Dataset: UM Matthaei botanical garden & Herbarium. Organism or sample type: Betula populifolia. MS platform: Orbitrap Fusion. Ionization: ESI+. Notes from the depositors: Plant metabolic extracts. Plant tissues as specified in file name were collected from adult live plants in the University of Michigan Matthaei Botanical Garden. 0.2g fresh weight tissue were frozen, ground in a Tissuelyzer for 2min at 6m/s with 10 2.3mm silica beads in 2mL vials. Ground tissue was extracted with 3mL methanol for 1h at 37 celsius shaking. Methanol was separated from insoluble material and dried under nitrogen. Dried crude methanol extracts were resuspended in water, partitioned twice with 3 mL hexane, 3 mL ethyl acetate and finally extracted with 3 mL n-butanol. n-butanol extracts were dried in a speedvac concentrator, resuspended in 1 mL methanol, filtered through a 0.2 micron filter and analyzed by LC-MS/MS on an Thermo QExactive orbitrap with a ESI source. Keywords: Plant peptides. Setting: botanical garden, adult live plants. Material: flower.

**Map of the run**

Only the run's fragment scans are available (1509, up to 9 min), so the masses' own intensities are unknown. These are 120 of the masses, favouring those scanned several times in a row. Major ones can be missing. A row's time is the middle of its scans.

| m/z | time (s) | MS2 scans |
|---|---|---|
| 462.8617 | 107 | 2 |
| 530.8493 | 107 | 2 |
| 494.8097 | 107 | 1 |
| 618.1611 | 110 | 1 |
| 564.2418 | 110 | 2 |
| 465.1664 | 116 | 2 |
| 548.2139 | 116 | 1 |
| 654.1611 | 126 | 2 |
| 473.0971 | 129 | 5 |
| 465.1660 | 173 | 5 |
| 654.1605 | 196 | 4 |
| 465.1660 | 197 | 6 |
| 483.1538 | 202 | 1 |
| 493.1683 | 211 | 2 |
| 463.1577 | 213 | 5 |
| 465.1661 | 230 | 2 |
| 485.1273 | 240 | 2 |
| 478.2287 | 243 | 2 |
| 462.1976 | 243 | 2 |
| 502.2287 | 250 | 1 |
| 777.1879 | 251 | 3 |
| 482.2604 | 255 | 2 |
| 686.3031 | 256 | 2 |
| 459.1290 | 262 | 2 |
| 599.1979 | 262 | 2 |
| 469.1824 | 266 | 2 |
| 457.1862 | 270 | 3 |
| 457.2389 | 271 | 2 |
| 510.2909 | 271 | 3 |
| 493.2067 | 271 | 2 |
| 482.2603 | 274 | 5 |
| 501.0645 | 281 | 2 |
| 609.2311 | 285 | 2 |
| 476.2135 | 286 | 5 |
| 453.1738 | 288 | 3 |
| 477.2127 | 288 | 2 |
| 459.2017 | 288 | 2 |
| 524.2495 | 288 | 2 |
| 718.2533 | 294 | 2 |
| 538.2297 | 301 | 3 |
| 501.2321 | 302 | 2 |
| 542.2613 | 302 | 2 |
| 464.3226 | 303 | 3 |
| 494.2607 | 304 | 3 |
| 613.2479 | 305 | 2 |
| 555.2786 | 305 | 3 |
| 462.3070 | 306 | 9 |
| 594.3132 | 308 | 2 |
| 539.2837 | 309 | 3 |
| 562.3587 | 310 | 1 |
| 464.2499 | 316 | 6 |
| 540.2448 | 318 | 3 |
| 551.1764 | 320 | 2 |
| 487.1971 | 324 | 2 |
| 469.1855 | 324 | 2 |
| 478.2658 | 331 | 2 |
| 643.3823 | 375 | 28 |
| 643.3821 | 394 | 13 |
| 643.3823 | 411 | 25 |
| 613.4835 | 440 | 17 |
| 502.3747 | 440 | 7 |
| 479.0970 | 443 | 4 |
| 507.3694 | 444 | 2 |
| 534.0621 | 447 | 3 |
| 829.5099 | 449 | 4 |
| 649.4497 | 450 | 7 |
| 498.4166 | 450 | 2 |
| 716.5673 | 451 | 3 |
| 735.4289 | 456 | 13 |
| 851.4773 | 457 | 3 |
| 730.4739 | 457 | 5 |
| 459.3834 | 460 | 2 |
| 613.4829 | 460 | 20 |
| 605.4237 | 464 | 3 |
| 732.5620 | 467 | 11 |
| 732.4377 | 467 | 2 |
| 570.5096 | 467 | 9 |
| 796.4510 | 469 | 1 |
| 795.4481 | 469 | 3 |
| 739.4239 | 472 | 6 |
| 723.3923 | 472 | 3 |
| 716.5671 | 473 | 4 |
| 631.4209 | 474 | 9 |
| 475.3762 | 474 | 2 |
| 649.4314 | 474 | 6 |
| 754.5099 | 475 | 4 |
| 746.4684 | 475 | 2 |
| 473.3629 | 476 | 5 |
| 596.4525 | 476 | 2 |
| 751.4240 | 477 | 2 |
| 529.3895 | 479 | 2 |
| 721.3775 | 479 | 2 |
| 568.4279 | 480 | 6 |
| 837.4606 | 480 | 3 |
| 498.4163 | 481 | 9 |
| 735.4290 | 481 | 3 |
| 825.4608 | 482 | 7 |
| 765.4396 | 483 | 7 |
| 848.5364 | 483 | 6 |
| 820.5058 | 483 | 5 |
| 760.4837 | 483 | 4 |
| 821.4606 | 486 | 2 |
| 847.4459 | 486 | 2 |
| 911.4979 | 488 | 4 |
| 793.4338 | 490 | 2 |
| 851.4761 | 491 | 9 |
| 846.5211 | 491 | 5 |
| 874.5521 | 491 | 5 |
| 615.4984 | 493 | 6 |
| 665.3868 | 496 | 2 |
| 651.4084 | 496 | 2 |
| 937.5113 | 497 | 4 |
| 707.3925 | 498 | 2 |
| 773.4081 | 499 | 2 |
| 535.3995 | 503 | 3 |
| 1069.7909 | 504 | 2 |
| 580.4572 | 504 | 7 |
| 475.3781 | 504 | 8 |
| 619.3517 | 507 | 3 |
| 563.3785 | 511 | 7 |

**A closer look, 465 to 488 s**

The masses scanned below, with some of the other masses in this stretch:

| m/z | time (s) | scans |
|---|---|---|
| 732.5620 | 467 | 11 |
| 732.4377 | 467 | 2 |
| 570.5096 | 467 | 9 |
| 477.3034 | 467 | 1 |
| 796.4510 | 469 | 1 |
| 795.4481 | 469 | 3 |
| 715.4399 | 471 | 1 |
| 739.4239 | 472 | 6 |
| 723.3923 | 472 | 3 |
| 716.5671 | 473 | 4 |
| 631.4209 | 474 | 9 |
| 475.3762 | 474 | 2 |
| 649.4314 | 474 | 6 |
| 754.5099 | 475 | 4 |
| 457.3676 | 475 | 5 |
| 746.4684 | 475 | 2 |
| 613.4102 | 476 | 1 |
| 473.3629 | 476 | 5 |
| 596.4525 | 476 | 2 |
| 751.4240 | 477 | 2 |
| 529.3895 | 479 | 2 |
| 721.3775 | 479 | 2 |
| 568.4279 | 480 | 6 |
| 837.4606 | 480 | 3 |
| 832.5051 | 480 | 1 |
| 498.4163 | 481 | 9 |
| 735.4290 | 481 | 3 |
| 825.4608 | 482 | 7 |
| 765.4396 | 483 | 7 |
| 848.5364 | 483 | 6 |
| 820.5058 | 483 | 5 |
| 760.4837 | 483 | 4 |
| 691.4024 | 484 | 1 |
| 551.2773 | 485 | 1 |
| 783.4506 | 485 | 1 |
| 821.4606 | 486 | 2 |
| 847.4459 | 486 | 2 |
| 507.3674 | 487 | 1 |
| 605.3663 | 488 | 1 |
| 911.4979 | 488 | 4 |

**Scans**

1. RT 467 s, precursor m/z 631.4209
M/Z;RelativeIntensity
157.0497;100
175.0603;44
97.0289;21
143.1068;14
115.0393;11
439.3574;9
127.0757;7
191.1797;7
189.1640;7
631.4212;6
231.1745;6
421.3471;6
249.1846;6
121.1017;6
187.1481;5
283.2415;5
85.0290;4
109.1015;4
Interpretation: Composition C37H59O8+; not identified further. (p = 0.99).
Fragment ions:
  85.0290: C4H5O2+
  97.0289: C5H5O2+
  115.0393: C5H7O3+
  121.1017: C9H13+
  127.0757: C7H11O2+
  143.1068: C8H15O2+
  157.0497: C7H9O4+
  175.0603: C7H11O5+
  187.1481: C14H19+
  189.1640: C14H21+
  191.1797: C14H23+
  231.1745: C16H23O+
  249.1846: C16H25O2+
  283.2415: C21H31+
  421.3471: C30H45O+
  439.3574: C30H47O2+ (loss of C7H12O6)
  631.4212: C37H59O8+ (precursor)

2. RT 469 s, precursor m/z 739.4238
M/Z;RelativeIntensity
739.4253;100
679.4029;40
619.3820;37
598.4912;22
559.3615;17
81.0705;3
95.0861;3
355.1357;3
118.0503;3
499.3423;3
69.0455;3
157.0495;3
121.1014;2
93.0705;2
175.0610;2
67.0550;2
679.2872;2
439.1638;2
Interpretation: Best ion formula, uncertain: C37H64NaO13+. (p = 0.51).
Fragment ions:
  67.0550: C5H7+
  81.0705: C6H9+
  93.0705: C7H9+
  95.0861: C7H11+
  121.1014: C9H13+
  157.0495: C7H9O4+
  175.0610: C7H11O5+
  355.1357: C15H24NaO8+
  499.3423: C29H48NaO5+
  559.3615: C31H52NaO7+ (loss of C6H12O6)
  679.4029: C35H60NaO11+ (loss of C2H4O2)
  739.4253: C37H64NaO13+ (precursor)

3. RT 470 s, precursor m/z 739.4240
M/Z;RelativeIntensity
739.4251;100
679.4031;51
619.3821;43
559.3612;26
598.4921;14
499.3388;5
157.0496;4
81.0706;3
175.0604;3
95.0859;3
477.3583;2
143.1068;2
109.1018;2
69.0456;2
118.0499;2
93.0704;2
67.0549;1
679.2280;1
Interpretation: Best ion formula, uncertain: C37H64NaO13+. (p = 0.51).
Fragment ions:
  81.0706: C6H9+
  95.0859: C7H11+
  109.1018: C8H13+
  143.1068: C8H15O2+
  157.0496: C7H9O4+
  175.0604: C7H11O5+
  477.3583: C29H49O5+
  499.3388: C29H48NaO5+
  559.3612: C31H52NaO7+ (loss of C6H12O6)
  679.4031: C35H60NaO11+ (loss of C2H4O2)
  739.4251: C37H64NaO13+ (precursor)

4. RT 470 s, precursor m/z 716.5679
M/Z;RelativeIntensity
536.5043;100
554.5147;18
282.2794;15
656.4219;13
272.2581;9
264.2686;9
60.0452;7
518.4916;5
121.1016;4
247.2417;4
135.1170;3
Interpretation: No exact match. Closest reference: HexCer 34:0;O4 ([M+H]+ 734.5777), shifted by -18.0106 (-H2O). That gives C40H78NO9+. The link is tentative.
Fragment ions:
  247.2417: C18H31+
  264.2686: C18H34N+
  272.2581: C16H34NO2+
  282.2794: C18H36NO+
  518.4916: C34H64NO2+ (loss of C6H14O7)
  536.5043: C34H66NO3+ (loss of C6H12O6)

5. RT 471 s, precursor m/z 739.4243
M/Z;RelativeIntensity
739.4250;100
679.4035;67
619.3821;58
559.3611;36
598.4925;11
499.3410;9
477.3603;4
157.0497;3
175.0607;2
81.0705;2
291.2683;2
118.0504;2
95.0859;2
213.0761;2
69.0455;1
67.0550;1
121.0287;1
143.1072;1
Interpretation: Best ion formula, uncertain: C37H64NaO13+. (p = 0.51).
Fragment ions:
  477.3603: C29H49O5+
  499.3410: C29H48NaO5+
  559.3611: C31H52NaO7+ (loss of C6H12O6)
  679.4035: C35H60NaO11+ (loss of C2H4O2)
  739.4250: C37H64NaO13+ (precursor)

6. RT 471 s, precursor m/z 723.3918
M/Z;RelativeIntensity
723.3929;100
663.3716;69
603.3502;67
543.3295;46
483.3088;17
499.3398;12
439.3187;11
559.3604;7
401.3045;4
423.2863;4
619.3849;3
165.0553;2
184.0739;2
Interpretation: C36H60NaO13+; most likely C36H60O13 as [M+Na]+. No structure assigned. (p = 0.83).
Fragment ions:
  423.2863: C26H40NaO3+
  439.3187: C27H44NaO3+
  483.3088: C28H44NaO5+
  543.3295: C30H48NaO7+ (loss of C6H12O6)
  559.3604: C31H52NaO7+ (loss of C5H8O6)
  663.3716: C34H56NaO11+ (loss of C2H4O2)
  723.3929: C36H60NaO13+ (precursor)

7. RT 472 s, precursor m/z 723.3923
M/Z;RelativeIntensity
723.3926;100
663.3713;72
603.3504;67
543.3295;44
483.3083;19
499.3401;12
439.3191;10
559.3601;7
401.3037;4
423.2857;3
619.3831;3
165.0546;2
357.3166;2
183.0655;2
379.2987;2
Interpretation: C36H60NaO13+; most likely C36H60O13 as [M+Na]+. No structure assigned. (p = 0.83).
Fragment ions:
  423.2857: C26H40NaO3+
  483.3083: C28H44NaO5+
  543.3295: C30H48NaO7+ (loss of C6H12O6)
  559.3601: C31H52NaO7+ (loss of C5H8O6)
  663.3713: C34H56NaO11+ (loss of C2H4O2)
  723.3926: C36H60NaO13+ (precursor)

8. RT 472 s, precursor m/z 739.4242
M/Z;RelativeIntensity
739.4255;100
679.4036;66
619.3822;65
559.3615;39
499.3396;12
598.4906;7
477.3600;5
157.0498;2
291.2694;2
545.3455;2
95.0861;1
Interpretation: Best ion formula, uncertain: C37H64NaO13+. (p = 0.51).
Fragment ions:
  477.3600: C29H49O5+
  499.3396: C29H48NaO5+
  559.3615: C31H52NaO7+ (loss of C6H12O6)
  679.4036: C35H60NaO11+ (loss of C2H4O2)
  739.4255: C37H64NaO13+ (precursor)

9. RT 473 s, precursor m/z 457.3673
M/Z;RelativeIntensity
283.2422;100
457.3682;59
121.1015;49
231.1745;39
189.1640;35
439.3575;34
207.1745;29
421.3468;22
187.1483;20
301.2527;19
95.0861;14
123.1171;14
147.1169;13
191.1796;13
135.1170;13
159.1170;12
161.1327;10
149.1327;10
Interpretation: Composition C30H49O3+; not identified further. (p = 0.99).
Fragment ions:
  95.0861: C7H11+
  121.1015: C9H13+
  123.1171: C9H15+
  135.1170: C10H15+
  147.1169: C11H15+
  149.1327: C11H17+
  159.1170: C12H15+
  161.1327: C12H17+
  187.1483: C14H19+
  189.1640: C14H21+
  191.1796: C14H23+
  207.1745: C14H23O+
  231.1745: C16H23O+
  283.2422: C21H31+ (loss of C9H18O3)
  301.2527: C21H33O+ (loss of C9H16O2)
  421.3468: C30H45O+ (loss of 2 H2O)
  439.3575: C30H47O2+ (loss of H2O)
  457.3682: C30H49O3+ (precursor)

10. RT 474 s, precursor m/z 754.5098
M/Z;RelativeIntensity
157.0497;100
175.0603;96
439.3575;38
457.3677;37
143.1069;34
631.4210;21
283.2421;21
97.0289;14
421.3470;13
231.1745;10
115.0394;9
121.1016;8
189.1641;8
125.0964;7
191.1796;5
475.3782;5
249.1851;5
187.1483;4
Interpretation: C41H72NO11+; most likely C41H68O11 as [M+NH4]+. No structure assigned. (p = 0.92).
Fragment ions:
  97.0289: C5H5O2+
  115.0394: C5H7O3+
  121.1016: C9H13+
  125.0964: C8H13O+
  143.1069: C8H15O2+
  157.0497: C7H9O4+
  175.0603: C7H11O5+
  187.1483: C14H19+
  189.1641: C14H21+
  191.1796: C14H23+
  231.1745: C16H23O+
  249.1851: C16H25O2+
  283.2421: C21H31+
  439.3575: C30H47O2+
  457.3677: C30H49O3+
  475.3782: C30H51O4+

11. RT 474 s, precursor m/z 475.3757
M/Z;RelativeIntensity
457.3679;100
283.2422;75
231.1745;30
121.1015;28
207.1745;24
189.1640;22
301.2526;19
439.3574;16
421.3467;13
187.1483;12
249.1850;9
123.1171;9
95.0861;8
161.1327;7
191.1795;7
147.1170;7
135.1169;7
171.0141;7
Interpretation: Composition C30H51O4+; not identified further. (p = 0.99).
Fragment ions:
  95.0861: C7H11+
  121.1015: C9H13+
  123.1171: C9H15+
  135.1169: C10H15+
  147.1170: C11H15+
  161.1327: C12H17+
  187.1483: C14H19+
  189.1640: C14H21+
  191.1795: C14H23+
  207.1745: C14H23O+
  231.1745: C16H23O+
  249.1850: C16H25O2+
  283.2422: C21H31+ (loss of C9H20O4)
  301.2526: C21H33O+ (loss of C9H18O3)
  421.3467: C30H45O+ (loss of 3 H2O)
  439.3574: C30H47O2+ (loss of 2 H2O)
  457.3679: C30H49O3+ (loss of H2O)

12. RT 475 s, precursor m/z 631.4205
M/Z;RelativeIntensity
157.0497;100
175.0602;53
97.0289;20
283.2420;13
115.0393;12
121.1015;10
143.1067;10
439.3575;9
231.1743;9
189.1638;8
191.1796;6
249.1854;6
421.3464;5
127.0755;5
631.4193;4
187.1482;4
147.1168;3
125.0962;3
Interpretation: Composition C37H59O8+; not identified further. (p = 0.99).
Fragment ions:
  97.0289: C5H5O2+
  115.0393: C5H7O3+
  121.1015: C9H13+
  127.0755: C7H11O2+
  143.1067: C8H15O2+
  157.0497: C7H9O4+
  175.0602: C7H11O5+
  187.1482: C14H19+
  189.1638: C14H21+
  191.1796: C14H23+
  231.1743: C16H23O+
  249.1854: C16H25O2+
  283.2420: C21H31+
  421.3464: C30H45O+
  439.3575: C30H47O2+ (loss of C7H12O6)
  631.4193: C37H59O8+ (precursor)

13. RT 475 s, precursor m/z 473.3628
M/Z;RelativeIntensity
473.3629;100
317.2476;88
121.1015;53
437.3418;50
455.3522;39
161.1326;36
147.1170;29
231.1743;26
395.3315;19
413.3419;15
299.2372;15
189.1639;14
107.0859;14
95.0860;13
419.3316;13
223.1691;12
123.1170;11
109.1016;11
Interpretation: Composition C30H49O4+; not identified further. (p = 1.00).
Fragment ions:
  95.0860: C7H11+
  107.0859: C8H11+
  109.1016: C8H13+
  121.1015: C9H13+
  123.1170: C9H15+
  147.1170: C11H15+
  161.1326: C12H17+
  189.1639: C14H21+
  223.1691: C14H23O2+
  231.1743: C16H23O+
  299.2372: C21H31O+ (loss of C9H18O3)
  317.2476: C21H33O2+ (loss of C9H16O2)
  395.3315: C28H43O+ (loss of C2H6O3)
  413.3419: C28H45O2+ (loss of C2H4O2)
  419.3316: C30H43O+ (loss of 3 H2O)
  437.3418: C30H45O2+ (loss of 2 H2O)
  455.3522: C30H47O3+ (loss of H2O)
  473.3629: C30H49O4+ (precursor)

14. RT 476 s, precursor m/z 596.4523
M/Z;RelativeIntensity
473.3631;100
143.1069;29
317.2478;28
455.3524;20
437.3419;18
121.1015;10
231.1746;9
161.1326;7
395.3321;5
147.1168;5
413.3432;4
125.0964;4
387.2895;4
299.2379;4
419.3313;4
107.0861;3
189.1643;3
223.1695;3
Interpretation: Small ions: 161.1326 C12H17+, 147.1168 C11H15+, 143.1069 C8H15O2+, 121.1015 C9H13+.

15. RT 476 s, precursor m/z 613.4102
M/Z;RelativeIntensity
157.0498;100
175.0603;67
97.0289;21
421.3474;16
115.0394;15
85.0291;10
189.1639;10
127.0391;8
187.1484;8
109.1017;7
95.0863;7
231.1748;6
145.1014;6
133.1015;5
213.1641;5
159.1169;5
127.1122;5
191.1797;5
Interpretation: Best ion formula, uncertain: C37H57O7+. (p = 0.60).
Fragment ions:
  85.0291: C4H5O2+
  95.0863: C7H11+
  97.0289: C5H5O2+
  109.1017: C8H13+
  115.0394: C5H7O3+
  127.0391: C6H7O3+
  127.1122: C8H15O+
  133.1015: C10H13+
  145.1014: C11H13+
  157.0498: C7H9O4+
  159.1169: C12H15+
  175.0603: C7H11O5+
  187.1484: C14H19+
  189.1639: C14H21+
  191.1797: C14H23+
  213.1641: C16H21+
  231.1748: C16H23O+
  421.3474: C30H45O+ (loss of C7H12O6)

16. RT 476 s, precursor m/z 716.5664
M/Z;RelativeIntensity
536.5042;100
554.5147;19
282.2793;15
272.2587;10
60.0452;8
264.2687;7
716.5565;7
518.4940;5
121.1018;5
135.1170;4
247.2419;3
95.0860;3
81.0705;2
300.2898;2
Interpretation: Composition C40H78NO9+; not identified further. (p = 0.99).
Fragment ions:
  60.0452: C2H6NO+
  121.1018: C9H13+
  264.2687: C18H34N+
  272.2587: C16H34NO2+
  282.2793: C18H36NO+
  518.4940: C34H64NO2+ (loss of C6H14O7)
  536.5042: C34H66NO3+ (loss of C6H12O6)
  554.5147: C34H68NO4+ (loss of C6H10O5)

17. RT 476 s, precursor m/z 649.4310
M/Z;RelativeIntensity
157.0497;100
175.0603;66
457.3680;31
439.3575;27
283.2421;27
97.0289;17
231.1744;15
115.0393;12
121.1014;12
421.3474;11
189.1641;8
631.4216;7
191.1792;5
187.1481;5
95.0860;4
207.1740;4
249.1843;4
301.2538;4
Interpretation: C37H61O9+; most likely C37H60O9 as [M+H]+. No structure assigned. (p = 0.94).
Fragment ions:
  95.0860: C7H11+
  97.0289: C5H5O2+
  115.0393: C5H7O3+
  121.1014: C9H13+
  157.0497: C7H9O4+
  175.0603: C7H11O5+
  187.1481: C14H19+
  189.1641: C14H21+
  191.1792: C14H23+
  231.1744: C16H23O+
  283.2421: C21H31+
  421.3474: C30H45O+
  439.3575: C30H47O2+
  457.3680: C30H49O3+ (loss of C7H12O6)
  631.4216: C37H59O8+ (loss of H2O)

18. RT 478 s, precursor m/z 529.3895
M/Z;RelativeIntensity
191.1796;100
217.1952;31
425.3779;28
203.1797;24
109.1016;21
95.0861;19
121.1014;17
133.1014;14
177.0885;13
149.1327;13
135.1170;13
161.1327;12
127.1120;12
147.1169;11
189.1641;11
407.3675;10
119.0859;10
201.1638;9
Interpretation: Composition C33H53O5+; not identified further. (p = 0.98).
Fragment ions:
  95.0861: C7H11+
  109.1016: C8H13+
  119.0859: C9H11+
  121.1014: C9H13+
  127.1120: C8H15O+
  133.1014: C10H13+
  135.1170: C10H15+
  147.1169: C11H15+
  149.1327: C11H17+
  161.1327: C12H17+
  189.1641: C14H21+
  191.1796: C14H23+
  201.1638: C15H21+
  203.1797: C15H23+
  217.1952: C16H25+
  407.3675: C30H47+ (loss of C3H6O5)
  425.3779: C30H49O+ (loss of C3H4O4)

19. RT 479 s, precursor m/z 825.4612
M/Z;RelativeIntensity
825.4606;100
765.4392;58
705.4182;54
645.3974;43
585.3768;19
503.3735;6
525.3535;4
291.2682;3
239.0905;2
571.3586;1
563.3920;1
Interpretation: Best ion formula, uncertain: C41H70NaO15+. (p = 0.83).
Fragment ions:
  291.2682: C20H35O+
  525.3535: C31H50NaO5+
  585.3768: C33H54NaO7+
  645.3974: C35H58NaO9+ (loss of C6H12O6)
  765.4392: C39H66NaO13+ (loss of C2H4O2)
  825.4606: C41H70NaO15+ (precursor)

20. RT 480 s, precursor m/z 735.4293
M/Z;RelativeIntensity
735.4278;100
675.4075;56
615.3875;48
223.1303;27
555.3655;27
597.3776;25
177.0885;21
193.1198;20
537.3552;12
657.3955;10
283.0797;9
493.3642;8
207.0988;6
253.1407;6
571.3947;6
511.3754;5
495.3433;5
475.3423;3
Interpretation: C38H64NaO12+; most likely C38H64O12 as [M+Na]+. No structure assigned. (p = 0.94).
Fragment ions:
  177.0885: C9H14NaO2+
  193.1198: C10H18NaO2+
  207.0988: C10H16NaO3+
  223.1303: C11H20NaO3+
  253.1407: C12H22NaO4+
  283.0797: C11H16NaO7+
  493.3642: C31H50NaO3+
  495.3433: C30H48NaO4+
  511.3754: C31H52NaO4+
  537.3552: C32H50NaO5+ (loss of C6H14O7)
  555.3655: C32H52NaO6+ (loss of C6H12O6)
  571.3947: C33H56NaO6+ (loss of C5H8O6)
  657.3955: C36H58NaO9+ (loss of C2H6O3)
  675.4075: C36H60NaO10+ (loss of C2H4O2)
  735.4278: C38H64NaO12+ (precursor)

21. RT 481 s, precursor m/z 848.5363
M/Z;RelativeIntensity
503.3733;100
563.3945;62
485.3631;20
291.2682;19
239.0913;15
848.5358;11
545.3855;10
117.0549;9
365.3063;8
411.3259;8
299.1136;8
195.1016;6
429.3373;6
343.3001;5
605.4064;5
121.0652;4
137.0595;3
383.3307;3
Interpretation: C43H78NO15+; most likely C43H74O15 as [M+NH4]+. No structure assigned. (p = 0.89).
Fragment ions:
  117.0549: C5H9O3+
  121.0652: C8H9O+
  195.1016: C11H15O3+
  239.0913: C12H15O5+
  291.2682: C20H35O+
  299.1136: C14H19O7+
  343.3001: C24H39O+
  365.3063: C23H41O3+
  411.3259: C28H43O2+
  429.3373: C28H45O3+
  503.3733: C31H51O5+
  563.3945: C33H55O7+
  848.5358: C43H78NO15+ (precursor)

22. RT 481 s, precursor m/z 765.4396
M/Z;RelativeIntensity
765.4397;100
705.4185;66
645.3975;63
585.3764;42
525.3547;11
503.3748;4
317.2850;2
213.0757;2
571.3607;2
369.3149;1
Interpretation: C39H66NaO13+; most likely C39H66O13 as [M+Na]+. No structure assigned. (p = 0.82).
Fragment ions:
  503.3748: C31H51O5+
  525.3547: C31H50NaO5+
  585.3764: C33H54NaO7+ (loss of C6H12O6)
  705.4185: C37H62NaO11+ (loss of C2H4O2)
  765.4397: C39H66NaO13+ (precursor)

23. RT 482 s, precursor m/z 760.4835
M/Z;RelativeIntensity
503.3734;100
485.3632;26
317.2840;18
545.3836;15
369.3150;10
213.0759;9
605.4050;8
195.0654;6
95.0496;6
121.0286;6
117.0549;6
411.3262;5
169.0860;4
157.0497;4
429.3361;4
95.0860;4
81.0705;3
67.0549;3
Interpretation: Elutes with scan 22, and the two masses fit one molecule, C39H66O13, as [M+Na]+ there and [M+NH4]+ here. That would make the ion C39H70NO13+.
Fragment ions:
  95.0496: C6H7O+
  117.0549: C5H9O3+
  121.0286: C7H5O2+
  157.0497: C7H9O4+
  169.0860: C9H13O3+
  195.0654: C10H11O4+
  213.0759: C10H13O5+
  317.2840: C22H37O+
  369.3150: C26H41O+
  411.3262: C28H43O2+
  503.3734: C31H51O5+

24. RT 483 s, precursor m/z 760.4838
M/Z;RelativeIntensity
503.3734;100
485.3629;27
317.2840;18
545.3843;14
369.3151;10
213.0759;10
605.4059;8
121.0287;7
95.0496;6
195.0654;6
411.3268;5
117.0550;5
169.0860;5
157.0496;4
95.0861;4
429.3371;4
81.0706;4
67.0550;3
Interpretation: Comes out with scan 22, and together they fit one molecule, C39H66O13, as [M+Na]+ there and [M+NH4]+ here. So this ion is probably C39H70NO13+.
Fragment ions:
  95.0496: C6H7O+
  95.0861: C7H11+
  117.0550: C5H9O3+
  121.0287: C7H5O2+
  157.0496: C7H9O4+
  169.0860: C9H13O3+
  195.0654: C10H11O4+
  213.0759: C10H13O5+
  317.2840: C22H37O+
  369.3151: C26H41O+
  411.3268: C28H43O2+
  503.3734: C31H51O5+

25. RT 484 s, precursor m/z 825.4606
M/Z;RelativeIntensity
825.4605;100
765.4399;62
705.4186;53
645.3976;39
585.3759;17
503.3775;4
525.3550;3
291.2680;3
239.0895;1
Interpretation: Best ion formula, uncertain: C41H70NaO15+. (p = 0.83).
Fragment ions:
  291.2680: C20H35O+
  525.3550: C31H50NaO5+
  585.3759: C33H54NaO7+
  645.3976: C35H58NaO9+ (loss of C6H12O6)
  765.4399: C39H66NaO13+ (loss of C2H4O2)
  825.4605: C41H70NaO15+ (precursor)

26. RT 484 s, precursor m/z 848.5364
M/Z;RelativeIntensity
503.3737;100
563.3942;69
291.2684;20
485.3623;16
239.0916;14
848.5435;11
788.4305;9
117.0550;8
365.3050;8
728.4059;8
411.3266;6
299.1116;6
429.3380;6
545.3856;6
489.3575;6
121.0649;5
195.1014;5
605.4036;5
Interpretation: C43H78NO15+; most likely C43H74O15 as [M+NH4]+. No structure assigned. (p = 0.89).
Fragment ions:
  117.0550: C5H9O3+
  121.0649: C8H9O+
  195.1014: C11H15O3+
  239.0916: C12H15O5+
  291.2684: C20H35O+
  299.1116: C14H19O7+
  365.3050: C23H41O3+
  411.3266: C28H43O2+
  429.3380: C28H45O3+
  489.3575: C30H49O5+
  503.3737: C31H51O5+
  563.3942: C33H55O7+
  848.5435: C43H78NO15+ (precursor)

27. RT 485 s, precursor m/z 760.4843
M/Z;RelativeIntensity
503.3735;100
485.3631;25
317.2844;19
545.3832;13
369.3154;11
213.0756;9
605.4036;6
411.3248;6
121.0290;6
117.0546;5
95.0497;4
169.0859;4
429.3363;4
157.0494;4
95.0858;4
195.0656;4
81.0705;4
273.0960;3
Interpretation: Elutes with scan 22, and the two masses fit one molecule, C39H66O13, as [M+Na]+ there and [M+NH4]+ here. That would make the ion C39H70NO13+.
Fragment ions:
  95.0497: C6H7O+
  95.0858: C7H11+
  117.0546: C5H9O3+
  121.0290: C7H5O2+
  157.0494: C7H9O4+
  169.0859: C9H13O3+
  195.0656: C10H11O4+
  213.0756: C10H13O5+
  317.2844: C22H37O+
  369.3154: C26H41O+
  411.3248: C28H43O2+
  429.3363: C28H45O3+
  503.3735: C31H51O5+

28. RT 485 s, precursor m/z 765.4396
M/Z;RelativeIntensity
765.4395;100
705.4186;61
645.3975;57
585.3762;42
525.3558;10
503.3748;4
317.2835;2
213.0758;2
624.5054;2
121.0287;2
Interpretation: C39H66NaO13+; most likely C39H66O13 as [M+Na]+. No structure assigned. (p = 0.82).
Fragment ions:
  503.3748: C31H51O5+
  525.3558: C31H50NaO5+
  585.3762: C33H54NaO7+ (loss of C6H12O6)
  705.4186: C37H62NaO11+ (loss of C2H4O2)
  765.4395: C39H66NaO13+ (precursor)

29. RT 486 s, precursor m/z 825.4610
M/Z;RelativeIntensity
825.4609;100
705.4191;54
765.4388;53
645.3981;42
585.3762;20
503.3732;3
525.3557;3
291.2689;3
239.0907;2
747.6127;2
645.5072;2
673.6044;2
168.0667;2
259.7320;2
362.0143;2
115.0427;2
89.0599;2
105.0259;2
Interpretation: Best ion formula, uncertain: C41H70NaO15+. (p = 0.83).
Fragment ions:
  239.0907: C12H15O5+
  291.2689: C20H35O+
  525.3557: C31H50NaO5+
  585.3762: C33H54NaO7+
  645.3981: C35H58NaO9+ (loss of C6H12O6)
  765.4388: C39H66NaO13+ (loss of C2H4O2)
  825.4609: C41H70NaO15+ (precursor)

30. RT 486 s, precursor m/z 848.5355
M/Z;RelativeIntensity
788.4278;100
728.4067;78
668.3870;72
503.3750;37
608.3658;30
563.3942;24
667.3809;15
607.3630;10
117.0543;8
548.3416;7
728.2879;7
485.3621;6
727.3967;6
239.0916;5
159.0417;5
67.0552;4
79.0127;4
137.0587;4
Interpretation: Best ion formula, uncertain: C43H78NO15+. A better scan would help confirm this.

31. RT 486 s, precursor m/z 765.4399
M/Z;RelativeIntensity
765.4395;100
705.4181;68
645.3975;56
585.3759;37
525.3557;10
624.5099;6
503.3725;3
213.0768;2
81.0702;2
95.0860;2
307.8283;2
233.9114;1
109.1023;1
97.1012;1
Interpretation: C39H66NaO13+; most likely C39H66O13 as [M+Na]+. No structure assigned. (p = 0.82).
Fragment ions:
  525.3557: C31H50NaO5+
  585.3759: C33H54NaO7+ (loss of C6H12O6)
  705.4181: C37H62NaO11+ (loss of C2H4O2)
  765.4395: C39H66NaO13+ (precursor)

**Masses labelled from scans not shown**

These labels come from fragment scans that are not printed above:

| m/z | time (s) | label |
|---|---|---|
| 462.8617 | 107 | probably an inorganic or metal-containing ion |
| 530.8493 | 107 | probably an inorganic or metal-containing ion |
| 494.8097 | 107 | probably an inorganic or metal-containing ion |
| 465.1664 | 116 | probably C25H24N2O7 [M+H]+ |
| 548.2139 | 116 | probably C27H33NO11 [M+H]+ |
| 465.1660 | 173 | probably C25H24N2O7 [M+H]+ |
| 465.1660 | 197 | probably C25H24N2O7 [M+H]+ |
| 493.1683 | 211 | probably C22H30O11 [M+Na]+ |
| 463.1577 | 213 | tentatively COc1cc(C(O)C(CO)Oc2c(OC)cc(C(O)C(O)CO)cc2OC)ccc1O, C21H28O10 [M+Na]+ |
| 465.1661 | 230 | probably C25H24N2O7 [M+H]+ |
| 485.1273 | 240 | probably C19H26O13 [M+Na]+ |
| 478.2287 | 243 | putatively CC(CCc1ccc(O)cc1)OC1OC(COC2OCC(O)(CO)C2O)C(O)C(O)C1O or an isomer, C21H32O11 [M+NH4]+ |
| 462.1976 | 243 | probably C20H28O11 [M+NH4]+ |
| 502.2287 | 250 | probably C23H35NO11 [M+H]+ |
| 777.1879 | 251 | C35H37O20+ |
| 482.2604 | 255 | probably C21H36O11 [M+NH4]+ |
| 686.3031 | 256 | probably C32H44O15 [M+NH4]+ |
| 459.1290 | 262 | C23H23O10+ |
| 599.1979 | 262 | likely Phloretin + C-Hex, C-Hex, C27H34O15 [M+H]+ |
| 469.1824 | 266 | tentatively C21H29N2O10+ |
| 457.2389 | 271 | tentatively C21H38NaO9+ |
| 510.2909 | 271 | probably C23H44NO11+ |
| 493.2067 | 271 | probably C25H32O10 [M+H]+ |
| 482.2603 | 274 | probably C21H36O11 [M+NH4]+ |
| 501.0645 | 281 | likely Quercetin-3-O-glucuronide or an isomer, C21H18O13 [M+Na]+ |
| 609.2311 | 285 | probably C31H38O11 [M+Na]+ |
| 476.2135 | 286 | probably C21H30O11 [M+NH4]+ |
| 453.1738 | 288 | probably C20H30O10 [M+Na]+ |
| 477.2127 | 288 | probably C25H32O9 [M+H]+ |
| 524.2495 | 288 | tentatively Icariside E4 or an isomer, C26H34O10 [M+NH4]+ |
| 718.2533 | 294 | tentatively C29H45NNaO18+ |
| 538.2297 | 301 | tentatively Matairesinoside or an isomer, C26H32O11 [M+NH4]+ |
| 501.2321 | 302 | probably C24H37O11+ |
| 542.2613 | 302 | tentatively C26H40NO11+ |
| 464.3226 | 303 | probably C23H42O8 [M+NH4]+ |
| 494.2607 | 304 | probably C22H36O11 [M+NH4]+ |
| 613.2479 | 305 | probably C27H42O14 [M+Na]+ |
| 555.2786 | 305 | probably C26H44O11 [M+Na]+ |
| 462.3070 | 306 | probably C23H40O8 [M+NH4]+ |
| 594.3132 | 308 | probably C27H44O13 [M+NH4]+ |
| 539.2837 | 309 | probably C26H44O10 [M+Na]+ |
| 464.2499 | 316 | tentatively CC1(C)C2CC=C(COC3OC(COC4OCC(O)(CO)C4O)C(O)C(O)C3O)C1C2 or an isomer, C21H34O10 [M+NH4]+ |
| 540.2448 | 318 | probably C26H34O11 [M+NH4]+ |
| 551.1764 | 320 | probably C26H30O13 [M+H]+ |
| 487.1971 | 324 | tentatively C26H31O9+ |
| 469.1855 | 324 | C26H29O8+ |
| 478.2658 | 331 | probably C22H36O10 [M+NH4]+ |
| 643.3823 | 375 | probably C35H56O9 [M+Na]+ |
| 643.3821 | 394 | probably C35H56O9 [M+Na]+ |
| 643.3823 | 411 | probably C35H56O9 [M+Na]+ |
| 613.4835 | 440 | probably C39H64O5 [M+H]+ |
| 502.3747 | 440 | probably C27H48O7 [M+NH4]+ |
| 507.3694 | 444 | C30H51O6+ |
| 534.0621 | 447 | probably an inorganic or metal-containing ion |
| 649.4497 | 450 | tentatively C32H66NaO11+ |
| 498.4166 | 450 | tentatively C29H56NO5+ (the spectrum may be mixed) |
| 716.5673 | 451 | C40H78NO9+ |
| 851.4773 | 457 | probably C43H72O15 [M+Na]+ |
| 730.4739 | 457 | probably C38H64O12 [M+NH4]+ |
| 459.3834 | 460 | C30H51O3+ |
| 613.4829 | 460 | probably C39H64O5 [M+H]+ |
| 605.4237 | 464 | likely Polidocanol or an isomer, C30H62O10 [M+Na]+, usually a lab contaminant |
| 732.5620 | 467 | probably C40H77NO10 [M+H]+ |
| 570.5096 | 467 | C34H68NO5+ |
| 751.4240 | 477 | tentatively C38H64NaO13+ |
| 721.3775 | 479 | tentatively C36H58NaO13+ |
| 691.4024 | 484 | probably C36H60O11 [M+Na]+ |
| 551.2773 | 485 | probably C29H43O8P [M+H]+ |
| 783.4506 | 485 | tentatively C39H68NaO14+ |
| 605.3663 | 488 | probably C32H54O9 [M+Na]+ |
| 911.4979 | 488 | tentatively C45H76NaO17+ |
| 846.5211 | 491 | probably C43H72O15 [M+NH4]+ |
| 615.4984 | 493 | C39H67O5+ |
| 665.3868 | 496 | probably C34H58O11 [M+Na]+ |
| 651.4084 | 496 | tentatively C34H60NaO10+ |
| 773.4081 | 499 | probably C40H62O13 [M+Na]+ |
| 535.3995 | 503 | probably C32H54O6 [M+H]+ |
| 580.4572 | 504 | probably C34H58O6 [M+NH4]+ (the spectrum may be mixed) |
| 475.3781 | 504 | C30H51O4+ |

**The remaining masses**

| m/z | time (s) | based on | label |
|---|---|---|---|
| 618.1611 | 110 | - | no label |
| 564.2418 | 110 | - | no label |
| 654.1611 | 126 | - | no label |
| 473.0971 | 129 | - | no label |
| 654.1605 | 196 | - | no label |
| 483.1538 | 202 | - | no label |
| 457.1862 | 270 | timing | probably [M+H-2H2O]+ of the molecule that gives 493.2067 (C25H32O10) |
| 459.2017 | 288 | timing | probably [M+H-H2O]+ of the molecule that gives 477.2127 (C25H32O9) |
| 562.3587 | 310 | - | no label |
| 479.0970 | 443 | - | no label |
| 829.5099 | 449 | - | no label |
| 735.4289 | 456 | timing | probably [M+Na]+ of the molecule that gives 730.4739 (C38H64O12) |
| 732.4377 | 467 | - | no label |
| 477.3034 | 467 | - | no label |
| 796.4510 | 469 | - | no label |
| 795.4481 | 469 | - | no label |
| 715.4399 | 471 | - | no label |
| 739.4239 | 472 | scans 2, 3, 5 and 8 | tentatively C37H64NaO13+ |
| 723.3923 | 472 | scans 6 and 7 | probably C36H60O13 [M+Na]+ |
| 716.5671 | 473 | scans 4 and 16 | C40H78NO9+ |
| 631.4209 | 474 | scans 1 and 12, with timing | probably [M+H-H2O]+ of the molecule that gives 649.4314 (C37H60O9) |
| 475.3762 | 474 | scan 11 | C30H51O4+ |
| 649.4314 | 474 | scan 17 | probably C37H60O9 [M+H]+ |
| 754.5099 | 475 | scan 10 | probably C41H68O11 [M+NH4]+ |
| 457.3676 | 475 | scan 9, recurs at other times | C30H49O3+ (perhaps background, or a peak's tail) |
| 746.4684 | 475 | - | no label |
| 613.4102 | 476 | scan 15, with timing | probably [M+H-2H2O]+ of the molecule that gives 649.4314 (C37H60O9) |
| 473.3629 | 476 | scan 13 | C30H49O4+ |
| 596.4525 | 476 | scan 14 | no label |
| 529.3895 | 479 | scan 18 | C33H53O5+ |
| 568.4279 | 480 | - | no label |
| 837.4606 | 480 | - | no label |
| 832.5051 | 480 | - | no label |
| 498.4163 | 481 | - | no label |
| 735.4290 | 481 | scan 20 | probably C38H64O12 [M+Na]+ |
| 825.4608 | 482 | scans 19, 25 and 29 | tentatively C41H70NaO15+ |
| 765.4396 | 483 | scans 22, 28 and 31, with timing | probably [M+Na]+ of the molecule that gives 760.4837 (C39H66O13) |
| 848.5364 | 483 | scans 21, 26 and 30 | probably C43H74O15 [M+NH4]+ |
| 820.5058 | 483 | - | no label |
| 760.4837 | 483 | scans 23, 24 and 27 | probably C39H66O13 [M+NH4]+ |
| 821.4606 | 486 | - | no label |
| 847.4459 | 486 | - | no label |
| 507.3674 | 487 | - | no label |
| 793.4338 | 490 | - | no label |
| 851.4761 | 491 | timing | probably [M+Na]+ of the molecule that gives 846.5211 (C43H72O15) |
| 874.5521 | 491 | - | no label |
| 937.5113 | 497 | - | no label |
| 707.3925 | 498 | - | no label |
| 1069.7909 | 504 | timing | probably [2M+H]+ of the molecule that gives 535.3995 (C32H54O6) |
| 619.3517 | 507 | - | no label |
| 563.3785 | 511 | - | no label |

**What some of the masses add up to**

- At 271 s, 2 masses probably come from one molecule, C25H32O10: 493.2067 [M+H]+ and 457.1862 [M+H-2H2O]+.
- At 288 s, 2 masses probably come from one molecule, C25H32O9: 477.2127 [M+H]+ and 459.2017 [M+H-H2O]+.
- At 457 s, 2 masses probably come from one molecule, C38H64O12: 730.4739 [M+NH4]+ and 735.4289 [M+Na]+.
- At 474 s, 3 masses probably come from one molecule, C37H60O9: 649.4314 [M+H]+, 631.4209 [M+H-H2O]+ and 613.4102 [M+H-2H2O]+.
- At 483 s, 2 masses probably come from one molecule, C39H66O13: 760.4837 [M+NH4]+ and 765.4396 [M+Na]+.
- At 491 s, 2 masses probably come from one molecule, C43H72O15: 846.5211 [M+NH4]+ and 851.4761 [M+Na]+.
- At 503 s, 2 masses probably come from one molecule, C32H54O6: 535.3995 [M+H]+ and 1069.7909 [2M+H]+.